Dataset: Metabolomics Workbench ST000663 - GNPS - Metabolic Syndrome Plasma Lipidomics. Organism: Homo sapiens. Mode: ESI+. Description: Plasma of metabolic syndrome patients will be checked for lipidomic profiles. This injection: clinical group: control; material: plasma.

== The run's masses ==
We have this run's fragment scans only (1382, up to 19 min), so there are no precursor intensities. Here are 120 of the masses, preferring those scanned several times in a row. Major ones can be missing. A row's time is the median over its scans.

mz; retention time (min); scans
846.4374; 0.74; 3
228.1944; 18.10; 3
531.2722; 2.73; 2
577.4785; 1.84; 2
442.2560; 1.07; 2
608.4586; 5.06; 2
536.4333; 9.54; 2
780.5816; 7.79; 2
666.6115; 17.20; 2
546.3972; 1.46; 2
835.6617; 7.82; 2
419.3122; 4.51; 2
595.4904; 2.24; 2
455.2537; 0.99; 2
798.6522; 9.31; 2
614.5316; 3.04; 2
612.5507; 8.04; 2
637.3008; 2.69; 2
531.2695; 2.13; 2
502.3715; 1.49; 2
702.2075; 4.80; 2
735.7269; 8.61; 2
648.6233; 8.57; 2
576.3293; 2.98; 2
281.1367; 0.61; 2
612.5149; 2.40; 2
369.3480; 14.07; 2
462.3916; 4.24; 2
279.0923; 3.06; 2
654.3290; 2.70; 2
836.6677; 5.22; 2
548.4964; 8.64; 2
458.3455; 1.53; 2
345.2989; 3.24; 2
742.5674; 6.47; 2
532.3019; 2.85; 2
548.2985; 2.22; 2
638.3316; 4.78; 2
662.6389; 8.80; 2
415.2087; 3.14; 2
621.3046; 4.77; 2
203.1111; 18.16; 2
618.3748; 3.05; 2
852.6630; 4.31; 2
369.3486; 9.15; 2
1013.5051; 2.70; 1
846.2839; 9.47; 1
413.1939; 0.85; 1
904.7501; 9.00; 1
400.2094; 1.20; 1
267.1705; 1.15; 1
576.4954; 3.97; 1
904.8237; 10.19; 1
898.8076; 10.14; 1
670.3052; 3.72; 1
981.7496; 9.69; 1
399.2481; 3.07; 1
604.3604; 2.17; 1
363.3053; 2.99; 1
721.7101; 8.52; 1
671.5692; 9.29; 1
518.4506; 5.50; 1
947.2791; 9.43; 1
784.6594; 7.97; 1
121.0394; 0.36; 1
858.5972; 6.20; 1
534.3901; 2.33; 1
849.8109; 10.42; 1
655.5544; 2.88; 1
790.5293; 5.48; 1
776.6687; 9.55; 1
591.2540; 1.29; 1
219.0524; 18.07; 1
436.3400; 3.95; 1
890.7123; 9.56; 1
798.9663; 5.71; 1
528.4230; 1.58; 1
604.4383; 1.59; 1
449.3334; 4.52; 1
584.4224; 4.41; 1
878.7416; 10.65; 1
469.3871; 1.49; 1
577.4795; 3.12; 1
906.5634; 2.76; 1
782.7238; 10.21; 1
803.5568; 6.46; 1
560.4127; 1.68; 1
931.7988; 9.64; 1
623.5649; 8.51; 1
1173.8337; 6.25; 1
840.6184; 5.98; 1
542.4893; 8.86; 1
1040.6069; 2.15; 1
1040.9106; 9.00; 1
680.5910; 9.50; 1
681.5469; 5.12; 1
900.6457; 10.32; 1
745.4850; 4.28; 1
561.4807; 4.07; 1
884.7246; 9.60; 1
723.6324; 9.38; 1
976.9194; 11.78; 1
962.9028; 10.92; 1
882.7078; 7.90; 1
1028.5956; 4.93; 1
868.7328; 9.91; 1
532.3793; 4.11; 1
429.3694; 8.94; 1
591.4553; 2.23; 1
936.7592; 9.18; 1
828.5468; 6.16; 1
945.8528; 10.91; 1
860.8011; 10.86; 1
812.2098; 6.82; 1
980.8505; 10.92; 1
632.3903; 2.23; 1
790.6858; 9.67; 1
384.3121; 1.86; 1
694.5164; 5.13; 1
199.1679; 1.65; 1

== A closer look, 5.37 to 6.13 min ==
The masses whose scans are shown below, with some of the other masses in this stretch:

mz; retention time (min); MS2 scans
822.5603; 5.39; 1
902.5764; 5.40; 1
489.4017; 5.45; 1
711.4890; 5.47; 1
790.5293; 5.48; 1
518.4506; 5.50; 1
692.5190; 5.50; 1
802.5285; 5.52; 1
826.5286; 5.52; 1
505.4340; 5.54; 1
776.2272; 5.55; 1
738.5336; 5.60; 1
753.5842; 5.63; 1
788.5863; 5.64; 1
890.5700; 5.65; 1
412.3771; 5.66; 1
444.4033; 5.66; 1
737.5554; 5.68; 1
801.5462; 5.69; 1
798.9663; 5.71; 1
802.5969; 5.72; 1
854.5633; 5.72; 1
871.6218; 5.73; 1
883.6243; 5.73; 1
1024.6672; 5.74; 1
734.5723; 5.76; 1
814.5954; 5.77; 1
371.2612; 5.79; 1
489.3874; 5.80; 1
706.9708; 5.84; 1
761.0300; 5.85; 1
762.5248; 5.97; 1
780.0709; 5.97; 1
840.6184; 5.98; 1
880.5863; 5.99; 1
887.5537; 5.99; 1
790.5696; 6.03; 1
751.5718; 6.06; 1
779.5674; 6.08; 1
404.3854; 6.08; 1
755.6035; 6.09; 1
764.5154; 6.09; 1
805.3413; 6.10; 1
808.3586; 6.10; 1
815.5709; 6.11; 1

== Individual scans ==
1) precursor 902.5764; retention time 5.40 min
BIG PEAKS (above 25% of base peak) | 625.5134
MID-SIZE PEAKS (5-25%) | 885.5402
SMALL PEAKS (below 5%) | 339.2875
Probably PI 38:5, C47H81O13P, as [M+NH4]+. A better scan would help confirm this. (p = 0.72).
Annotated peaks:
- 339.2875 C21H39O3+
- 885.5402 C47H82O13P+ loss of NH3

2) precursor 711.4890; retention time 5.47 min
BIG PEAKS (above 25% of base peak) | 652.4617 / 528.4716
Tentative composition C42H67N2O7+. Another ion of the same compound would help confirm this.

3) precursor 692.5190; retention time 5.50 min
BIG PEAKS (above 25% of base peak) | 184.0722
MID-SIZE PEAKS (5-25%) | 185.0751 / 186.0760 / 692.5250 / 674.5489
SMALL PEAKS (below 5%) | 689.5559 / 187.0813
Fragments are those of a phosphatidylcholine. Mass fits PC 29:0, C37H74NO8P, as [M+H]+.
Annotated peaks:
- 184.0722 C5H15NO4P+
- 692.5250 precursor

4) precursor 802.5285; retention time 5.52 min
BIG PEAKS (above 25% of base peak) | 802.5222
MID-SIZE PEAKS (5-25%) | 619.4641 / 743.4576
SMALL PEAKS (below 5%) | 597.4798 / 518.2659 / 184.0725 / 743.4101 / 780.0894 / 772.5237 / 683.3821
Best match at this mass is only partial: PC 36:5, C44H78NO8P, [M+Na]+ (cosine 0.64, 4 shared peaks). No formula scored well. Neutral losses: C3H9N to 743.4576.

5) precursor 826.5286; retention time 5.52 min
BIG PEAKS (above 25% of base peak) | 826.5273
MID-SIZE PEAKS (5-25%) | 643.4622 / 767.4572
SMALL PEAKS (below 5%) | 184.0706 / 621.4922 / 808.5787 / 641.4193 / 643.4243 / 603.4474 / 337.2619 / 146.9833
Ion C46H78NNaO8P+, likely [M+Na]+ of C46H78NO8P; structure open. (p = 0.98).
Annotated peaks:
- 146.9833 C4H4O4P+
- 603.4474 C35H65NaO4P+
- 767.4572 C43H69NaO8P+ loss of C3H9N
- 826.5273 precursor

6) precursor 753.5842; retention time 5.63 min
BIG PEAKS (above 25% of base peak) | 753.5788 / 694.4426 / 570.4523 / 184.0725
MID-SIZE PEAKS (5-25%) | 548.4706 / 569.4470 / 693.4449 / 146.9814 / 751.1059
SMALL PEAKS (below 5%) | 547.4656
Tentative composition C43H82N2O6P+. (p = 0.82).
Annotated peaks:
- 184.0725 C5H15NO4P+

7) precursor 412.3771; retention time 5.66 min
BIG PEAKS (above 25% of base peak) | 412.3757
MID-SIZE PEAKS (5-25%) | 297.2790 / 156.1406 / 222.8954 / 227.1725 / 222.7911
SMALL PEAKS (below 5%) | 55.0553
Tentative composition C25H50NO3+. A better scan would help confirm this.

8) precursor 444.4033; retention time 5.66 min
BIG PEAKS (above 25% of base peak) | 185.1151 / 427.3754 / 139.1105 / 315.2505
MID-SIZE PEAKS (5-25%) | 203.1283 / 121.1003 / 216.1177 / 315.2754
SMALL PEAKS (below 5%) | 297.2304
Ion C26H54NO4+, likely [M+NH4]+ of C26H50O4; structure open. (p = 0.98).
Annotated peaks:
- 121.1003 C9H13+
- 139.1105 C9H15O+
- 203.1283 C10H19O4+
- 315.2505 C18H35O4+ loss of C8H19N
- 427.3754 C26H51O4+ loss of NH3

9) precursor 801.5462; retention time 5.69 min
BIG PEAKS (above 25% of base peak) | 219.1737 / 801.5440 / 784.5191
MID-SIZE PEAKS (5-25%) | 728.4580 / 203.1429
Tentatively Irganox 3114, CC(C)(C)c1cc(Cn2c(=O)n(Cc3cc(C(C)(C)C)c(O)c(C(C)(C)C)c3)c(=O)n(Cc3cc(C(C)(C)C)c(O)c(C(C)(C)C)c3)c2=O)cc(C(C)(C)C)c1O (C48H69N3O6, [M+NH4]+). (p = 0.66).
Ranked candidates for C48H69N3O6 [M+NH4]+:
- Irganox 3114, CC(C)(C)c1cc(Cn2c(=O)n(Cc3cc(C(C)(C)C)c(O)c(C(C)(C)C)c3)c(=O)n(Cc3cc(C(C)(C)C)c(O)c(C(C)(C)C)c3)c2=O)cc(C(C)(C)C)c1O (0.66)
- not listed (0.34)
Annotated peaks:
- 203.1429 C14H19O+
- 219.1737 C15H23O+
- 728.4580 C44H62N3O6+ loss of C4H11N
- 784.5191 C48H70N3O6+ loss of NH3
- 801.5440 precursor

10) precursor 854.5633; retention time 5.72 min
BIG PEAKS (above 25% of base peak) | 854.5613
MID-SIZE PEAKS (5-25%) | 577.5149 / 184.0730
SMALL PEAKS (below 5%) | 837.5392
Fragments are those of a phosphatidylcholine. Mass fits PC 42:10, C50H80NO8P, as [M+H]+.
Annotated peaks:
- 184.0730 C5H15NO4P+
- 577.5149 C37H69O4+
- 837.5392 C50H78O8P+ loss of NH3
- 854.5613 precursor

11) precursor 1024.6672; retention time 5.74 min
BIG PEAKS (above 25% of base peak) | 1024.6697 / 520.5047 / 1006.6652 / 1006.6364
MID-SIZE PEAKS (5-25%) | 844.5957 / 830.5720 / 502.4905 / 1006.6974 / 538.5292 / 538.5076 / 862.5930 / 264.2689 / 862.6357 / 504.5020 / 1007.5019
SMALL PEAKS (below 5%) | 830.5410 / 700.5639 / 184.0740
Tentative composition C52H98NO18+.

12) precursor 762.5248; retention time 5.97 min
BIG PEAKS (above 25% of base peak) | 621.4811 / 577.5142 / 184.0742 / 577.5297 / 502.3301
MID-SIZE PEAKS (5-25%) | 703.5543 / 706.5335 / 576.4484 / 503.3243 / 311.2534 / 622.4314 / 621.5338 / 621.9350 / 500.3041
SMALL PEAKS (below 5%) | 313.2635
phosphatidylserine; PS 34:1; C40H76NO10P; [M+H]+.
Annotated peaks:
- 502.3301 C26H49NO6P+
- 577.5142 C37H69O4+ loss of C3H8NO6P
- 577.5297 C34H74O4P+ loss of C6H3NO6
- 621.4811 C34H70O7P+ loss of C6H7NO3
- 621.5338 C39H74O3P+ loss of CH3NO7
- 706.5335 C38H77NO8P+ loss of C2O2

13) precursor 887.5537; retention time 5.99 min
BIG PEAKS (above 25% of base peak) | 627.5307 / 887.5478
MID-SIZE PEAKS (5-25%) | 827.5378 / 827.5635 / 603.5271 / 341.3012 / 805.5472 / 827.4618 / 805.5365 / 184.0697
Ion C47H84O13P+, likely [M+H]+ of C47H83O13P; structure open. (p = 0.95).
Annotated peaks:
- 627.5307 C41H71O4+
- 805.5365 C46H78O9P+
- 827.5378 C45H80O11P+ loss of C2H4O2

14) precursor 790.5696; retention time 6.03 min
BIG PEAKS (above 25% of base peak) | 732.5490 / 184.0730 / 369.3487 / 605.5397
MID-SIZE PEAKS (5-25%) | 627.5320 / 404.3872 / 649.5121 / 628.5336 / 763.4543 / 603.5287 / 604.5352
Lipid: PC O-38:7 (C46H80NO7P, [M+H]+).
Annotated peaks:
- 184.0730 C5H15NO4P+
- 369.3487 C27H45+
- 404.3872 C27H50NO+
- 627.5320 C41H71O4+ loss of C5H10NO3P
- 732.5490 C44H77O6P+•

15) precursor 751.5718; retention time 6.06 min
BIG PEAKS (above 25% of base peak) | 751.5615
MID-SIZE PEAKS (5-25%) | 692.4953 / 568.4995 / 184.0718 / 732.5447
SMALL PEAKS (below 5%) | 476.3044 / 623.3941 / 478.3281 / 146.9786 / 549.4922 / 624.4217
[M+Na]+ of SM 36:2;O2, C41H81N2O6P. (p = 0.93).
Annotated peaks:
- 692.4953 C38H72NNaO6P+ loss of C3H9N

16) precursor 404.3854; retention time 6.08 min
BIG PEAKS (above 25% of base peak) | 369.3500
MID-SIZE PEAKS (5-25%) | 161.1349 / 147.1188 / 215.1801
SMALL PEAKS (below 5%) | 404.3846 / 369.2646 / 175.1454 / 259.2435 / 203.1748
Composition C27H50NO+; not identified further. (p = 0.91). Likely class: Steroids and steroid derivatives. A better scan would help confirm this.
Annotated peaks:
- 215.1801 C16H23+
- 369.3500 C27H45+ loss of H2O + NH3
- 404.3846 precursor

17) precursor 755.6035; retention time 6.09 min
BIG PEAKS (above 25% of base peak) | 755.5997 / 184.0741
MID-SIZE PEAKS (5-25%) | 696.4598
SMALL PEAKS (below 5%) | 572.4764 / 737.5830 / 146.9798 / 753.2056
Ion C43H84N2O6P+, likely [M+H]+ of C43H83N2O6P; structure open. (p = 0.98).
Annotated peaks:
- 572.4764 C33H67NO4P+ loss of C10H17NO2
- 755.5997 precursor

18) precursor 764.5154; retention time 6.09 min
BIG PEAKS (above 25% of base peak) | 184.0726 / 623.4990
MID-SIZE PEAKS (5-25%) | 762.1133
Composition C43H75NO8P+; not identified further. (p = 0.99).
Annotated peaks:
- 184.0726 C5H15NO4P+

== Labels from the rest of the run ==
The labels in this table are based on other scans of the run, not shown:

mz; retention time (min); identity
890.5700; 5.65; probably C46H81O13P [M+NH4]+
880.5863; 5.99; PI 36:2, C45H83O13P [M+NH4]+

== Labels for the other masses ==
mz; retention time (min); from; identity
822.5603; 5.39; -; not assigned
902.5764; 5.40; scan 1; likely PI 38:5, C47H81O13P [M+NH4]+
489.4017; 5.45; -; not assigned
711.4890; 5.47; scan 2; tentatively C42H67N2O7+
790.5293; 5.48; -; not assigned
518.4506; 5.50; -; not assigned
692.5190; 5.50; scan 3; PC 29:0, C37H74NO8P [M+H]+
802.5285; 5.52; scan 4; not assigned
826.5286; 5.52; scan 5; probably C46H78NO8P [M+Na]+
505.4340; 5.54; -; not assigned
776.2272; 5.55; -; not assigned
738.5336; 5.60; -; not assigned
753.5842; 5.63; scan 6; tentatively C43H82N2O6P+
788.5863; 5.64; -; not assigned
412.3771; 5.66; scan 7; tentatively C25H50NO3+
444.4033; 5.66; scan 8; probably C26H50O4 [M+NH4]+
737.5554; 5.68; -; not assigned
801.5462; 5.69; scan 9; tentatively Irganox 3114, C48H69N3O6 [M+NH4]+, usually a lab contaminant
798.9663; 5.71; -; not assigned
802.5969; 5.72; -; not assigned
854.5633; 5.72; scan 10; PC 42:10, C50H80NO8P [M+H]+
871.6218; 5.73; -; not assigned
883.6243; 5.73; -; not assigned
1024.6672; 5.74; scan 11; tentatively C52H98NO18+
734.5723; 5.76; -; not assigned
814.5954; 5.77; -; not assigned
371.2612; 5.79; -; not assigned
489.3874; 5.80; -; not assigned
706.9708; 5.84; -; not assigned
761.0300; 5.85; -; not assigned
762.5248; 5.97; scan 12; PS 34:1, C40H76NO10P [M+H]+
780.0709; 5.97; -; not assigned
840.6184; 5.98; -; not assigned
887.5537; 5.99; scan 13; probably C47H83O13P [M+H]+
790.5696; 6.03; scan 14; PC O-38:7, C46H80NO7P [M+H]+
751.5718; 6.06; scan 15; SM 36:2;O2, C41H81N2O6P [M+Na]+
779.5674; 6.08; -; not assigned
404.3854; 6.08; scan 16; probably C27H50NO+
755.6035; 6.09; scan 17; probably C43H83N2O6P [M+H]+
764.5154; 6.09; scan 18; C43H75NO8P+
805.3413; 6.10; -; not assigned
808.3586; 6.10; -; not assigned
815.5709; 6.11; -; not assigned